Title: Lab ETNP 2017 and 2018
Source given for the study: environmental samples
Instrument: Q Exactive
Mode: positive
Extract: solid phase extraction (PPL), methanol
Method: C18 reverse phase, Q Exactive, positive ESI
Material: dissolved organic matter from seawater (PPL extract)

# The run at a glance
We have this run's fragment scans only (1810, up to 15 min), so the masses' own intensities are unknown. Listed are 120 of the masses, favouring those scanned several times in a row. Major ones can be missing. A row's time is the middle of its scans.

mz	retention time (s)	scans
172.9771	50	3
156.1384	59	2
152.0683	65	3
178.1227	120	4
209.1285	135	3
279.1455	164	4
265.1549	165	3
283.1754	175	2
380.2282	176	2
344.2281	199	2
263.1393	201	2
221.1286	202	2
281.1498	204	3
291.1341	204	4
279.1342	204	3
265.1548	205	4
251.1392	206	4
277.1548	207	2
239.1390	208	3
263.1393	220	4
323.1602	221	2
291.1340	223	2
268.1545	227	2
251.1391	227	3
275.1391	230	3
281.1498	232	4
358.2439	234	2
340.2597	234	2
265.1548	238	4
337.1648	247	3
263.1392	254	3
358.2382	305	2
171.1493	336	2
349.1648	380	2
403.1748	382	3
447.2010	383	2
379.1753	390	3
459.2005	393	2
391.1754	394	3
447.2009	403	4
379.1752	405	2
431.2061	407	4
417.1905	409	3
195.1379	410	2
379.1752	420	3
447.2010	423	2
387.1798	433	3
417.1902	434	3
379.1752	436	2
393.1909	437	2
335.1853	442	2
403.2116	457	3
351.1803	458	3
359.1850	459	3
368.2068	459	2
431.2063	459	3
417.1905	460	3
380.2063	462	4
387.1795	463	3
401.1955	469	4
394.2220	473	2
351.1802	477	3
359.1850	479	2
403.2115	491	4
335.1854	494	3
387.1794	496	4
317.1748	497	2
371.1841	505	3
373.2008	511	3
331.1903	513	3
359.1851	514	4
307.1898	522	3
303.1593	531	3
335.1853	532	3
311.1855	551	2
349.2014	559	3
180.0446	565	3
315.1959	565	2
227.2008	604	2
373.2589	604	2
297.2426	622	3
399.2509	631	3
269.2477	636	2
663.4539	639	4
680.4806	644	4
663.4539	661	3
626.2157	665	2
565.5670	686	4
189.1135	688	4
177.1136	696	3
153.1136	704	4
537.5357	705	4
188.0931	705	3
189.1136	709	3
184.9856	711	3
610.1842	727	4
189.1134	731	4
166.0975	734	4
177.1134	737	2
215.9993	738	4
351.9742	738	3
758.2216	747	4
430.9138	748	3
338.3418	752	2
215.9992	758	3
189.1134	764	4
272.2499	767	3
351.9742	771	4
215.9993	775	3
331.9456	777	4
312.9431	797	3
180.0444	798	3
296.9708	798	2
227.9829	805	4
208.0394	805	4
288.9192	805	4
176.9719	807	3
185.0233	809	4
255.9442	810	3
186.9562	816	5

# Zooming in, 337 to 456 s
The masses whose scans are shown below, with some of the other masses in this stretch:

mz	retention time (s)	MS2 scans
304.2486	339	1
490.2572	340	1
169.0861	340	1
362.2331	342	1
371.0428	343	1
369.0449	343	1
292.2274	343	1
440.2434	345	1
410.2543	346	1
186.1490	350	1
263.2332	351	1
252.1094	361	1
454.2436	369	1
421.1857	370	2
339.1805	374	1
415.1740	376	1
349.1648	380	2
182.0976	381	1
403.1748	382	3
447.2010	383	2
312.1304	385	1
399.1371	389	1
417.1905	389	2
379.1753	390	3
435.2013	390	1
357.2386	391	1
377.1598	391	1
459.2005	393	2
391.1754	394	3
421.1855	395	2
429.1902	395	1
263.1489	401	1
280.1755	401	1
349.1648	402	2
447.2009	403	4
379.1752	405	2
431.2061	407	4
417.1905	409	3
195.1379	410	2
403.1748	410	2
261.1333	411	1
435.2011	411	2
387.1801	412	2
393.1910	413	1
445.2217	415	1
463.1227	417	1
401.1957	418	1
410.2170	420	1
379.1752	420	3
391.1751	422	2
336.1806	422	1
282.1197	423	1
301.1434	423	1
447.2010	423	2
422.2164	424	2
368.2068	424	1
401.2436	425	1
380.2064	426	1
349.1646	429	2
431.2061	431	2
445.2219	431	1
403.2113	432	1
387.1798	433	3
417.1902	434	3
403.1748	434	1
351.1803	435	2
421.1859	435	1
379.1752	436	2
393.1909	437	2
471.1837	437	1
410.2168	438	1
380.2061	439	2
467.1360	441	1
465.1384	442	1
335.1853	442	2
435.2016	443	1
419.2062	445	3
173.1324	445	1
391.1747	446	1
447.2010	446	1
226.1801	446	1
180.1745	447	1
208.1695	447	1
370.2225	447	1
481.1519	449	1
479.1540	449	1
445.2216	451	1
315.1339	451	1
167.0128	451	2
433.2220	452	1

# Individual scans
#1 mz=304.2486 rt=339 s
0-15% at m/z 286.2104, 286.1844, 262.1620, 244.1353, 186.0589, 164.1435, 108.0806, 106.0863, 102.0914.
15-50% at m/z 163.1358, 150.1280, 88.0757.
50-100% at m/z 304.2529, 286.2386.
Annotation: Composition C16H34NO4+; not identified further. Estimated probability 1.00.
Peaks: 286.2386 C16H32NO3+ (H2O lost) | 164.1435 C11H18N+ | 163.1358 C11H17N+• | 150.1280 C10H16N+ | 108.0806 C7H10N+ | 106.0863 C4H12NO2+ (C12H22O2 lost) | 102.0914 C5H12NO+ | 88.0757 C4H10NO+

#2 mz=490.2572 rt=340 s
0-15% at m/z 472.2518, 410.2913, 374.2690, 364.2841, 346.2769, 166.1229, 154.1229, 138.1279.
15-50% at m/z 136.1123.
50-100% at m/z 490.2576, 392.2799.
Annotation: Mass differences fit H3PO4 to 392.2799. Fragments with one fitting formula: 154.1229 C9H16NO+, 136.1123 C9H14N+.

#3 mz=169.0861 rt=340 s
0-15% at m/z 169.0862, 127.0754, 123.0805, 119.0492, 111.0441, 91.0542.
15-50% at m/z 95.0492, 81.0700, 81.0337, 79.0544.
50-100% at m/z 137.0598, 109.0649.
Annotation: Composition C9H13O3+; not identified further. Estimated probability 1.00.
Peaks: 169.0862 C9H13O3+ (precursor) | 137.0598 C8H9O2+ (CH4O lost) | 127.0754 C7H11O2+ (C2H2O lost) | 123.0805 C8H11O+ (CH2O2 lost) | 119.0492 C8H7O+ | 111.0441 C6H7O2+ (C3H6O lost) | 109.0649 C7H9O+ (C2H4O2 lost) | 95.0492 C6H7O+ (C3H6O2 lost) | 91.0542 C7H7+ (C2H6O3 lost) | 81.0700 C6H9+ (C3H4O3 lost) | 81.0337 C5H5O+ (C4H8O2 lost) | 79.0544 C6H7+ (C3H6O3 lost)

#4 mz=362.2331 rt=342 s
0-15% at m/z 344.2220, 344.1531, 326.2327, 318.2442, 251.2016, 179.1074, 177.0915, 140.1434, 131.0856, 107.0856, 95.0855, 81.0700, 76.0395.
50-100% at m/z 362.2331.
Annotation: Likely formula C21H31NO4 ([M+H]+, ion C21H32NO4+). Estimated probability 0.72.
Peaks: 362.2331 C21H32NO4+ (precursor) | 344.2220 C21H30NO3+ (H2O lost) | 318.2442 C20H32NO2+ (CO2 lost) | 251.2016 C16H27O2+ (C5H5NO2 lost) | 179.1074 C11H15O2+ (C10H17NO2 lost) | 177.0915 C11H13O2+ (C10H19NO2 lost) | 140.1434 C9H18N+ | 131.0856 C10H11+ | 107.0856 C8H11+ | 95.0855 C7H11+ | 81.0700 C6H9+ | 76.0395 C2H6NO2+

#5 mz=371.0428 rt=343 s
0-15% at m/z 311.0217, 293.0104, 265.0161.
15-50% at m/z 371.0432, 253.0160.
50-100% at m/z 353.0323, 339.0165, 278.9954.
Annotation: Mass differences fit H2O to 353.0323, CH4O to 339.0165. Ranked ion formulas (unconfirmed): C15H15O9S+, score 0.78; C18H12ClN2O5+, score 0.18. If right, neutral C15H14O9S, [M+H]+. Under C15H15O9S+: assigned product ions: 353.0323 C15H13O8S+, 339.0165 C14H11O8S+, 311.0217 C13H11O7S+, 293.0104 C13H9O6S+, 278.9954 C12H7O6S+, 265.0161 C12H9O5S+, 253.0160 C11H9O5S+.

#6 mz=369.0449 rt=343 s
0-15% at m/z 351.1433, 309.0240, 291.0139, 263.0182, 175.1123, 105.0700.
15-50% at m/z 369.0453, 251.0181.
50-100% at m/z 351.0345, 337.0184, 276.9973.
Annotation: Best ion formula, uncertain: C15H18BrN2O4+. Estimated probability 0.84.
Peaks: 369.0453 C15H18BrN2O4+ (precursor) | 351.0345 C15H16BrN2O3+ (H2O lost) | 337.0184 C14H14BrN2O3+ (CH4O lost) | 309.0240 C13H14BrN2O2+ (C2H4O2 lost) | 291.0139 C13H12BrN2O+ (C2H6O3 lost) | 276.9973 C12H10BrN2O+ (C3H8O3 lost) | 263.0182 C12H12BrN2+ (C3H6O4 lost) | 251.0181 C11H12BrN2+ (C4H6O4 lost) | 175.1123 C12H15O+ (C3H3BrN2O3 lost) | 105.0700 C8H9+

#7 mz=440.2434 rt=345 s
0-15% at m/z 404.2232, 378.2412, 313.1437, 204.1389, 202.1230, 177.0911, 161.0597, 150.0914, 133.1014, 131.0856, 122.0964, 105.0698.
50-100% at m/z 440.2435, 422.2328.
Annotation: Composition C26H34NO5+; not identified further. Estimated probability 1.00.
Peaks: 440.2435 C26H34NO5+ (precursor) | 422.2328 C26H32NO4+ (H2O lost) | 404.2232 C26H30NO3+ (2 H2O lost) | 313.1437 C19H21O4+ (C7H13NO lost) | 204.1389 C13H18NO+ | 202.1230 C13H16NO+ | 177.0911 C11H13O2+ | 161.0597 C10H9O2+ | 150.0914 C9H12NO+ | 133.1014 C10H13+ | 131.0856 C10H11+ | 122.0964 C8H12N+ | 105.0698 C8H9+

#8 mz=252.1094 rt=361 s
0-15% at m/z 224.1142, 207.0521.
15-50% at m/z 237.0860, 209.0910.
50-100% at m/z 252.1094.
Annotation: Best ion formula, uncertain: C10H14N5O3+. Estimated probability 0.69.
Peaks: 252.1094 C10H14N5O3+ (precursor) | 237.0860 C9H11N5O3+• | 224.1142 C9H14N5O2+ (CO lost) | 209.0910 C8H11N5O2+• | 207.0521 C8H7N4O3+ (C2H7N lost)

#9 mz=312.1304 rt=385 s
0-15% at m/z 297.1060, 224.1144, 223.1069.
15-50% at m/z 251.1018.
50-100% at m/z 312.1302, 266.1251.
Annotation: Best ion formula, uncertain: C12H18N5O5+. Estimated probability 0.69.
Peaks: 312.1302 C12H18N5O5+ (precursor) | 266.1251 C11H16N5O3+ (CH2O2 lost) | 224.1144 C9H14N5O2+ (C3H4O3 lost) | 223.1069 C9H13N5O2+•

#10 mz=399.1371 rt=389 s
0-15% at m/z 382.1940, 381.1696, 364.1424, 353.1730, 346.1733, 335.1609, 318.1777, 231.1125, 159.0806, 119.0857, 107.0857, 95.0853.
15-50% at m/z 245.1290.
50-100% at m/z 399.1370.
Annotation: Fragments with one fitting formula: 119.0857 C9H11+, 107.0857 C8H11+, 95.0853 C7H11+. Ranked ion formulas (unconfirmed): C21H23N2O4S+, score 0.40.

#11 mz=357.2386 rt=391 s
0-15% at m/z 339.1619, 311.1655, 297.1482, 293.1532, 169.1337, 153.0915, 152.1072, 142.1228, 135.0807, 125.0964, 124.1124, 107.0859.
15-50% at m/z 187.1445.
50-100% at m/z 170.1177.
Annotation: Likely formula C18H32N2O5 ([M+H]+, ion C18H33N2O5+). Estimated probability 0.89.
Possible structures for C18H32N2O5 [M+H]+ (probability): NC(=O)CCCCCCCC(=O)NC(=O)CCCCCCCC(=O)O (in silico): 19% | not listed: 81%
Peaks: 187.1445 C9H19N2O2+ (C9H14O3 lost) | 170.1177 C9H16NO2+ (C9H17NO3 lost) | 169.1337 C9H17N2O+ (C9H16O4 lost) | 153.0915 C9H13O2+ | 152.1072 C9H14NO+ | 142.1228 C8H16NO+ | 135.0807 C9H11O+ | 125.0964 C8H13O+ | 124.1124 C8H14N+ | 107.0859 C8H11+

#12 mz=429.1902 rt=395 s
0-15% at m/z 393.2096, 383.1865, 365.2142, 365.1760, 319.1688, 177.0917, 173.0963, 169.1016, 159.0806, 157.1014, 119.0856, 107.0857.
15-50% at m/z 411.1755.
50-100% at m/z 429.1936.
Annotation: Best ion formula, uncertain: C24H29O7+. Estimated probability 0.60.
Peaks: 429.1936 C24H29O7+ (precursor) | 383.1865 C23H27O5+ (CH2O2 lost) | 365.1760 C23H25O4+ (CH2O2 + H2O lost) | 319.1688 C22H23O2+ (C2H6O5 lost) | 177.0917 C11H13O2+ | 173.0963 C12H13O+ | 169.1016 C13H13+ | 159.0806 C11H11O+ | 157.1014 C12H13+ | 119.0856 C9H11+ | 107.0857 C8H11+

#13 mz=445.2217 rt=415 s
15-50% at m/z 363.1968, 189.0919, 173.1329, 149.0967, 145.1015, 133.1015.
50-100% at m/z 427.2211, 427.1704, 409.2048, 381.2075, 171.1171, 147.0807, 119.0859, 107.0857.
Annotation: Best ion formula, uncertain: C25H33O7+. This scan alone may not settle the call. Estimated probability 0.80.
Peaks: 381.2075 C24H29O4+ (CH2O2 + H2O lost) | 363.1968 C24H27O3+ | 189.0919 C12H13O2+ | 173.1329 C13H17+ | 171.1171 C13H15+ | 149.0967 C10H13O+ | 147.0807 C10H11O+ | 145.1015 C11H13+ | 133.1015 C10H13+ | 119.0859 C9H11+ | 107.0857 C8H11+

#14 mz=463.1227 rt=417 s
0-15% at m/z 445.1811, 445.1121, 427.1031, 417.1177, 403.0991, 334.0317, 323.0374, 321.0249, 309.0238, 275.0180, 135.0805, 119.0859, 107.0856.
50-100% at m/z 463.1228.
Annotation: The ion is best explained as C22H23O11+.
Peaks: 463.1228 C22H23O11+ (precursor) | 445.1121 C22H21O10+ (H2O lost) | 427.1031 C22H19O9+ (2 H2O lost) | 417.1177 C21H21O9+ (CH2O2 lost) | 334.0317 C15H10O9+• | 321.0249 C14H9O9+ (C8H14O2 lost) | 309.0238 C13H9O9+ (C9H14O2 lost) | 275.0180 C13H7O7+ (C9H16O4 lost) | 135.0805 C9H11O+ | 119.0859 C9H11+ | 107.0856 C8H11+

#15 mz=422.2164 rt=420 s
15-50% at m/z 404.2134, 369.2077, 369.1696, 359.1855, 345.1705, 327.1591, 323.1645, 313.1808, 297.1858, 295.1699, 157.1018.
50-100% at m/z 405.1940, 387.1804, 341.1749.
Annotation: Likely formula C22H28O7 ([M+NH4]+, ion C22H32NO7+). Estimated probability 0.93.
Peaks: 387.1804 C22H27O6+ (H2O + NH3 lost) | 369.1696 C22H25O5+ (2 H2O + NH3 lost) | 359.1855 C21H27O5+ (CH5NO2 lost) | 345.1705 C20H25O5+ (C2H7NO2 lost) | 341.1749 C21H25O4+ | 327.1591 C20H23O4+ | 323.1645 C21H23O3+ | 313.1808 C20H25O3+ (C2H7NO4 lost) | 297.1858 C20H25O2+ (C2H7NO5 lost) | 295.1699 C20H23O2+ | 157.1018 C12H13+

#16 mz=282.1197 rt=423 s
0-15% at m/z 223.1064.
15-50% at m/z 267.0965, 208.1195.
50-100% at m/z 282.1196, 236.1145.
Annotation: Likely formula C11H15N5O4 ([M+H]+, ion C11H16N5O4+). Estimated probability 0.96.
Peaks: 282.1196 C11H16N5O4+ (precursor) | 267.0965 C10H13N5O4+• | 236.1145 C10H14N5O2+ (CH2O2 lost) | 208.1195 C9H14N5O+ (C2H2O3 lost)

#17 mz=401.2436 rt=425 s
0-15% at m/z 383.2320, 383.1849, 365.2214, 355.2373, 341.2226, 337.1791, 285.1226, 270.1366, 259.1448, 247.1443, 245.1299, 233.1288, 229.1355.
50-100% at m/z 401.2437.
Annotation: Formula only (level 4): C23H32N2O4, [M+H]+.
Peaks: 401.2437 C23H33N2O4+ (precursor) | 383.2320 C23H31N2O3+ (H2O lost) | 365.2214 C23H29N2O2+ (2 H2O lost) | 355.2373 C22H31N2O2+ (CH2O2 lost) | 341.2226 C21H29N2O2+ (C2H4O2 lost) | 337.1791 C22H25O3+ | 285.1226 C16H17N2O3+ (C7H16O lost) | 270.1366 C16H18N2O2+• | 259.1448 C15H19N2O2+ (C8H14O2 lost) | 247.1443 C14H19N2O2+ (C9H14O2 lost) | 233.1288 C13H17N2O2+ (C10H16O2 lost)

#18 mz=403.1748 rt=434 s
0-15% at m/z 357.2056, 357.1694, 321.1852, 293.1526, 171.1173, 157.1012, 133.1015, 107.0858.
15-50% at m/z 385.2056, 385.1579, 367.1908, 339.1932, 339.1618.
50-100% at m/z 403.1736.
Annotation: Composition C22H27O7+; not identified further. This scan alone may not settle the call. Estimated probability 0.94.
Possible structures for C22H26O7 [M+H]+ (probability): C=CCOC(=O)C1C2C3(C)C(=O)OC2(C(O)C2OC23)C2CCC3(O)CC12CC3=C: 5% | CC(C)C12OC1C1OC13C1(C)CCC4=C(COC4=O)C1CC(C)C31OC(=O)OC21: 3% | CC(=O)c1oc(O)c2c1C1CC3OC34C(O)C3(C(C)C)OC3C3OC34C1(C)CC2: 3% | not listed: 89%
Peaks: 403.1736 C22H27O7+ (precursor) | 357.1694 C21H25O5+ (CH2O2 lost) | 293.1526 C20H21O2+ (C2H6O5 lost) | 171.1173 C13H15+ | 157.1012 C12H13+ | 133.1015 C10H13+ | 107.0858 C8H11+

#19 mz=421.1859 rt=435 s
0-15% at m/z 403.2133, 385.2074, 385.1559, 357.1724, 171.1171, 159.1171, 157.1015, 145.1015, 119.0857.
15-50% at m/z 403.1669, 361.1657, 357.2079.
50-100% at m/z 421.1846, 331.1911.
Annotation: Likely formula C22H28O8 ([M+H]+, ion C22H29O8+). Estimated probability 0.82.
Peaks: 421.1846 C22H29O8+ (precursor) | 361.1657 C20H25O6+ (C2H4O2 lost) | 331.1911 C20H27O4+ (C2H2O4 lost) | 171.1171 C13H15+ | 159.1171 C12H15+ | 157.1015 C12H13+ | 145.1015 C11H13+ | 119.0857 C9H11+

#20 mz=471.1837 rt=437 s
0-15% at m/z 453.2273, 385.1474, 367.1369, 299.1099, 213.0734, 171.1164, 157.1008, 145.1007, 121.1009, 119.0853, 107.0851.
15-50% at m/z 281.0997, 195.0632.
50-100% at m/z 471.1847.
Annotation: [M+Na]+ of C20H32O11; best candidate, uncertain: CC(O)CC(=O)OC(C)CC(=O)OC(C)CC(=O)OC(C)CC(=O)OC(C)CC(=O)O. Estimated probability 0.68. Class: Carboxylic acids and derivatives. This scan alone may not settle the call.
Possible structures for C20H32O11 [M+Na]+ (probability): CC(O)CC(=O)OC(C)CC(=O)OC(C)CC(=O)OC(C)CC(=O)OC(C)CC(=O)O: 68% | not listed: 32%
Peaks: 471.1847 C20H32NaO11+ (precursor) | 385.1474 C16H26NaO9+ (C4H6O2 lost) | 367.1369 C16H24NaO8+ (C4H8O3 lost) | 299.1099 C12H20NaO7+ (C8H12O4 lost) | 281.0997 C12H18NaO6+ (C8H14O5 lost) | 213.0734 C8H14NaO5+ | 195.0632 C8H12NaO4+ | 171.1164 C13H15+ | 157.1008 C12H13+ | 145.1007 C11H13+ | 121.1009 C9H13+ | 119.0853 C9H11+ | 107.0851 C8H11+

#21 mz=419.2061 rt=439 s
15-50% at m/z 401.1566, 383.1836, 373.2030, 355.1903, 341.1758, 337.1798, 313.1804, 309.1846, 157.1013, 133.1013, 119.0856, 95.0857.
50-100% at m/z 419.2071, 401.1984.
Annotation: Likely formula C23H30O7 ([M+H]+, ion C23H31O7+). Estimated probability 0.72.
Peaks: 419.2071 C23H31O7+ (precursor) | 373.2030 C22H29O5+ (CH2O2 lost) | 355.1903 C22H27O4+ (CH2O2 + H2O lost) | 341.1758 C21H25O4+ (C2H6O3 lost) | 337.1798 C22H25O3+ | 313.1804 C20H25O3+ (C3H6O4 lost) | 309.1846 C21H25O2+ (C2H6O5 lost) | 157.1013 C12H13+ | 133.1013 C10H13+ | 119.0856 C9H11+ | 95.0857 C7H11+

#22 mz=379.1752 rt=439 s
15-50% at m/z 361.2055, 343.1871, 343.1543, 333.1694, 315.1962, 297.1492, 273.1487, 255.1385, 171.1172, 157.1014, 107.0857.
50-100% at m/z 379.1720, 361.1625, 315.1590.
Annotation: Mass differences fit 2 H2O to 343.1543, CH2O2 to 333.1694, CH2O2 + H2O to 315.1590. Fragments with one fitting formula: 171.1172 C13H15+, 157.1014 C12H13+, 107.0857 C8H11+.

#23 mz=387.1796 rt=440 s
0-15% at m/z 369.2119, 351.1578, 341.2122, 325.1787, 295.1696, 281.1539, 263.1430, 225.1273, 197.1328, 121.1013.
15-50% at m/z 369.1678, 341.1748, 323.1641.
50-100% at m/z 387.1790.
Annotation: Composition C22H27O6+; not identified further. This scan alone may not settle the call. Estimated probability 0.90.
Peaks: 387.1790 C22H27O6+ (precursor) | 351.1578 C22H23O4+ (2 H2O lost) | 341.1748 C21H25O4+ (CH2O2 lost) | 325.1787 C21H25O3+ (CH2O3 lost) | 323.1641 C21H23O3+ (CH2O2 + H2O lost) | 295.1696 C20H23O2+ (C2H4O4 lost) | 281.1539 C19H21O2+ (C3H6O4 lost) | 263.1430 C19H19O+ (C3H8O5 lost) | 225.1273 C16H17O+ (C6H10O5 lost) | 197.1328 C15H17+ (C7H10O6 lost) | 121.1013 C9H13+

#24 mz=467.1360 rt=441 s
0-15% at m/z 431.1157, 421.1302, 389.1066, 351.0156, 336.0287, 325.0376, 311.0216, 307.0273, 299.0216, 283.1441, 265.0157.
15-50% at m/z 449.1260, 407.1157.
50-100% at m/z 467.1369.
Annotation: Mass differences fit H2O to 449.1260, 2 H2O to 431.1157, CH2O2 to 421.1302, C2H4O2 to 407.1157. Ranked ion formulas (unconfirmed): C26H19N4O5+, score 0.30; C25H24ClN2O5+, score 0.11.

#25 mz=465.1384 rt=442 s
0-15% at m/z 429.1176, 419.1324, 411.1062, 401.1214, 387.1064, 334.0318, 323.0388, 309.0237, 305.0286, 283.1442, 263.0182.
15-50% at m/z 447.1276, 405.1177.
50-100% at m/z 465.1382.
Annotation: Mass differences fit H2O to 447.1276, 2 H2O to 429.1176, CH2O2 to 419.1324, C2H4O2 to 405.1177. Ranked ion formulas (unconfirmed): C16H26N4O10P+, score 0.34; C21H20F3N4O5+, score 0.21.

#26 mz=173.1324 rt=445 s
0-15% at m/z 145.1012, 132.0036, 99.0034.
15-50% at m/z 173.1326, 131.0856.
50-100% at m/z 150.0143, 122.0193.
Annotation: Composition C13H17+; not identified further. This scan alone may not settle the call. Some main peaks are unassigned, so the spectrum may be mixed.

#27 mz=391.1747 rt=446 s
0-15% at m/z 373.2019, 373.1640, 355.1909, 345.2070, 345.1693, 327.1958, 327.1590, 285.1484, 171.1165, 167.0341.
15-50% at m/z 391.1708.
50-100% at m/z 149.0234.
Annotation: Likely formula C21H26O7 ([M+H]+, ion C21H27O7+). Estimated probability 0.81.
Peaks: 391.1708 C21H27O7+ (precursor) | 373.1640 C21H25O6+ (H2O lost) | 345.1693 C20H25O5+ (CH2O2 lost) | 327.1590 C20H23O4+ (CH2O2 + H2O lost) | 285.1484 C18H21O3+ (C3H6O4 lost) | 171.1165 C13H15+ | 167.0341 C8H7O4+ | 149.0234 C8H5O3+

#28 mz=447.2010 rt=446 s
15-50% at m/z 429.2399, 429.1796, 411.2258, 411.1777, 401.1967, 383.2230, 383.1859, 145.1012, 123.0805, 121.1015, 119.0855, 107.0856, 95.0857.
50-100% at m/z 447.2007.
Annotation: Best ion formula, uncertain: C24H31O8+. Estimated probability 0.63.
Peaks: 447.2007 C24H31O8+ (precursor) | 401.1967 C23H29O6+ (CH2O2 lost) | 383.1859 C23H27O5+ (CH2O2 + H2O lost) | 145.1012 C11H13+ | 123.0805 C8H11O+ | 121.1015 C9H13+ | 119.0855 C9H11+ | 107.0856 C8H11+ | 95.0857 C7H11+

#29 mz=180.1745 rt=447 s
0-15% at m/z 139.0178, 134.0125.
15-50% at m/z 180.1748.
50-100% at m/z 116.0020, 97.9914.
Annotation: Composition C12H22N+; not identified further. This scan alone may not settle the call. Some main peaks are unassigned, so the spectrum may be mixed.

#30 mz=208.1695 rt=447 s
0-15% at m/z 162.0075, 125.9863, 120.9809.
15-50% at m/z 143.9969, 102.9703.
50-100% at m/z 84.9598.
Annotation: Best ion formula, uncertain: C13H22NO+. This scan alone may not settle the call. Some main peaks are unassigned, so the spectrum may be mixed.

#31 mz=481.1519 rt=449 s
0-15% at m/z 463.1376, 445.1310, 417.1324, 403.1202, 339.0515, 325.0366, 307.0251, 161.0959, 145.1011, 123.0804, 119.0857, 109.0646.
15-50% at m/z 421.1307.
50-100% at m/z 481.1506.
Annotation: Mass differences fit 2 H2O to 445.1310, C2H4O2 to 421.1307. Fragments with one fitting formula: 145.1011 C11H13+, 123.0804 C8H11O+, 119.0857 C9H11+.

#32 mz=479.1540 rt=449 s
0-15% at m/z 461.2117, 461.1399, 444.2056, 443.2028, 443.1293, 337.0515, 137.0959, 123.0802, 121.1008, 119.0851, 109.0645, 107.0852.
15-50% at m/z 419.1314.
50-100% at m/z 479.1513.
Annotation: Mass differences fit C2H4O2 to 419.1314. Fragments with one fitting formula: 121.1008 C9H13+, 119.0851 C9H11+, 107.0852 C8H11+.

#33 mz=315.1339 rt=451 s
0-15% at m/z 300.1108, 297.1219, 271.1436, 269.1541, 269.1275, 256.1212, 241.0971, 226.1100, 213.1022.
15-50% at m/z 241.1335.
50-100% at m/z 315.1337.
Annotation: Likely formula C17H18N2O4 ([M+H]+, ion C17H19N2O4+). Estimated probability 0.98.
Peaks: 315.1337 C17H19N2O4+ (precursor) | 300.1108 C16H16N2O4+• | 271.1436 C16H19N2O2+ (CO2 lost) | 269.1275 C16H17N2O2+ (CH2O2 lost) | 241.1335 C15H17N2O+ (C2H2O3 lost) | 241.0971 C14H13N2O2+ (C3H6O2 lost) | 213.1022 C13H13N2O+ (C4H6O3 lost)

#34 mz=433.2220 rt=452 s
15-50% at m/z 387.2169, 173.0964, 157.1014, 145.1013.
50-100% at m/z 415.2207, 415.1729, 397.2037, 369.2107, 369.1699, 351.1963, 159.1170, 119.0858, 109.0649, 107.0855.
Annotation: Composition C24H33O7+; not identified further. Estimated probability 1.00.
Peaks: 387.2169 C23H31O5+ (CH2O2 lost) | 369.1699 C22H25O5+ | 351.1963 C23H27O3+ | 173.0964 C12H13O+ | 159.1170 C12H15+ | 157.1014 C12H13+ | 145.1013 C11H13+ | 119.0858 C9H11+ | 109.0649 C7H9O+ | 107.0855 C8H11+

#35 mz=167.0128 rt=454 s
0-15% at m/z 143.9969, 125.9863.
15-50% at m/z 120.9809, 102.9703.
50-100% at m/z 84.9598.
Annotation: Reads as inorganic or metal-containing ion. Estimated probability 0.80.

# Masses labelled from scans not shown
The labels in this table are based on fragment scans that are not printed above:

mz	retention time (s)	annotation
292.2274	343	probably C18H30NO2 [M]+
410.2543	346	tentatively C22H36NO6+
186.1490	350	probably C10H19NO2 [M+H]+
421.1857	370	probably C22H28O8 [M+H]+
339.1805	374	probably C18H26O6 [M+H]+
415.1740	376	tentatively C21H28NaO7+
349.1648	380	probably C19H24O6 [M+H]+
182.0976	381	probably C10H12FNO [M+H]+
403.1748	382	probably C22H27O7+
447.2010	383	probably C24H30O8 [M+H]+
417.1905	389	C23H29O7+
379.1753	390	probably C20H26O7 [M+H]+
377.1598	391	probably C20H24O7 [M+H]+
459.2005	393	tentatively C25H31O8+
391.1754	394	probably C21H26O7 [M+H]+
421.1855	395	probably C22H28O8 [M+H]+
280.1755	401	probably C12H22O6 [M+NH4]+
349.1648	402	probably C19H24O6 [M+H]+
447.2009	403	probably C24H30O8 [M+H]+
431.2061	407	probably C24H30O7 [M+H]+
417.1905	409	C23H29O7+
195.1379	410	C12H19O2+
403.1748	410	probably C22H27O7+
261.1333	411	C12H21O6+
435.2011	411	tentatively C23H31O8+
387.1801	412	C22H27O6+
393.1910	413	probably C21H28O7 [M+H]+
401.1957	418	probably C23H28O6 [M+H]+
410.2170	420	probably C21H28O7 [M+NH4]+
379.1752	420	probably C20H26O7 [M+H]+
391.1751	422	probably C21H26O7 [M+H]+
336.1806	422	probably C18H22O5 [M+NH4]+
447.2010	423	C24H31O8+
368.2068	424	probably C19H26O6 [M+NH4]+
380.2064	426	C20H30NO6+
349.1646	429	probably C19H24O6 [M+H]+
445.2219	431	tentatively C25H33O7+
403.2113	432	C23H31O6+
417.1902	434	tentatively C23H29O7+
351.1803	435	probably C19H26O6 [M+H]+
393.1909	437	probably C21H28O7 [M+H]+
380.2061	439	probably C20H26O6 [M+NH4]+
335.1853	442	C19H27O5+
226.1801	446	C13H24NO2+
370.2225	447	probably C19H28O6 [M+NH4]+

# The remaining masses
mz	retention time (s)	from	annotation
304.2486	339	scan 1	C16H34NO4+
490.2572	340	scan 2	unlabelled
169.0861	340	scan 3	C9H13O3+
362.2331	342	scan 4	probably C21H31NO4 [M+H]+
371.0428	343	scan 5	unlabelled
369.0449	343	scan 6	tentatively C15H18BrN2O4+
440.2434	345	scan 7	C26H34NO5+
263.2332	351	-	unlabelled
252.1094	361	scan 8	tentatively C10H14N5O3+
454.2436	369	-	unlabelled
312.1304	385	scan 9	tentatively C12H18N5O5+
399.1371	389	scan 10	unlabelled
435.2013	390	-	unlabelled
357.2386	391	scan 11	probably C18H32N2O5 [M+H]+
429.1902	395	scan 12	tentatively C24H29O7+
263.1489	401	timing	probably [M+H]+ of the molecule that gives 280.1755 (C12H22O6)
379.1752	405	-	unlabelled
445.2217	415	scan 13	tentatively C25H33O7+
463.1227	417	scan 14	C22H23O11+
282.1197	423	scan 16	probably C11H15N5O4 [M+H]+
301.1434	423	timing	probably [M+H-H2O]+ of the molecule that gives 336.1806 (C18H22O5)
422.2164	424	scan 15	probably C22H28O7 [M+NH4]+
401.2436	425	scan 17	probably C23H32N2O4 [M+H]+
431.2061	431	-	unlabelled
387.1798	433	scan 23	probably C22H27O6+
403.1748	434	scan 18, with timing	probably [M+H-H2O]+ of the molecule that gives 421.1859 (C22H28O8)
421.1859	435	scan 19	probably C22H28O8 [M+H]+
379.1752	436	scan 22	unlabelled
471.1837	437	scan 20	tentatively CC(O)CC(=O)OC(C)CC(=O)OC(C)CC(=O)OC(C)CC(=O)OC(C)CC(=O)O, C20H32O11 [M+Na]+
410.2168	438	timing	probably [M+NH4]+ of the molecule that gives 393.1909 (C21H28O7)
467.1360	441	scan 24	unlabelled
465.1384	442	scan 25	unlabelled
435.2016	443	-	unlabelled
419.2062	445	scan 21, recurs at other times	probably C23H30O7 [M+H]+ (perhaps background, or a peak's tail)
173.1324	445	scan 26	probably C13H17+ (the spectrum may be mixed)
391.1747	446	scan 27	probably C21H26O7 [M+H]+
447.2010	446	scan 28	tentatively C24H31O8+
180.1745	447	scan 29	probably C12H22N+ (the spectrum may be mixed)
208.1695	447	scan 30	tentatively C13H22NO+ (the spectrum may be mixed)
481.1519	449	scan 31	unlabelled
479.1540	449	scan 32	unlabelled
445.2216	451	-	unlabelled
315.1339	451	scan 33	probably C17H18N2O4 [M+H]+
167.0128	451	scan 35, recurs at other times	probably an inorganic or metal-containing ion (perhaps background, or a peak's tail)
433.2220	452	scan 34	C24H33O7+

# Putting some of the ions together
- At 401 s, 2 masses probably come from one molecule, C12H22O6: 280.1755 [M+NH4]+ and 263.1489 [M+H]+.
- At 422 s, 2 masses probably come from one molecule, C18H22O5: 336.1806 [M+NH4]+ and 301.1434 [M+H-H2O]+.
- At 435 s, 2 masses probably come from one molecule, C22H28O8: 421.1859 [M+H]+ and 403.1748 [M+H-H2O]+.
- At 437 s, 2 masses probably come from one molecule, C21H28O7: 393.1909 [M+H]+ and 410.2168 [M+NH4]+.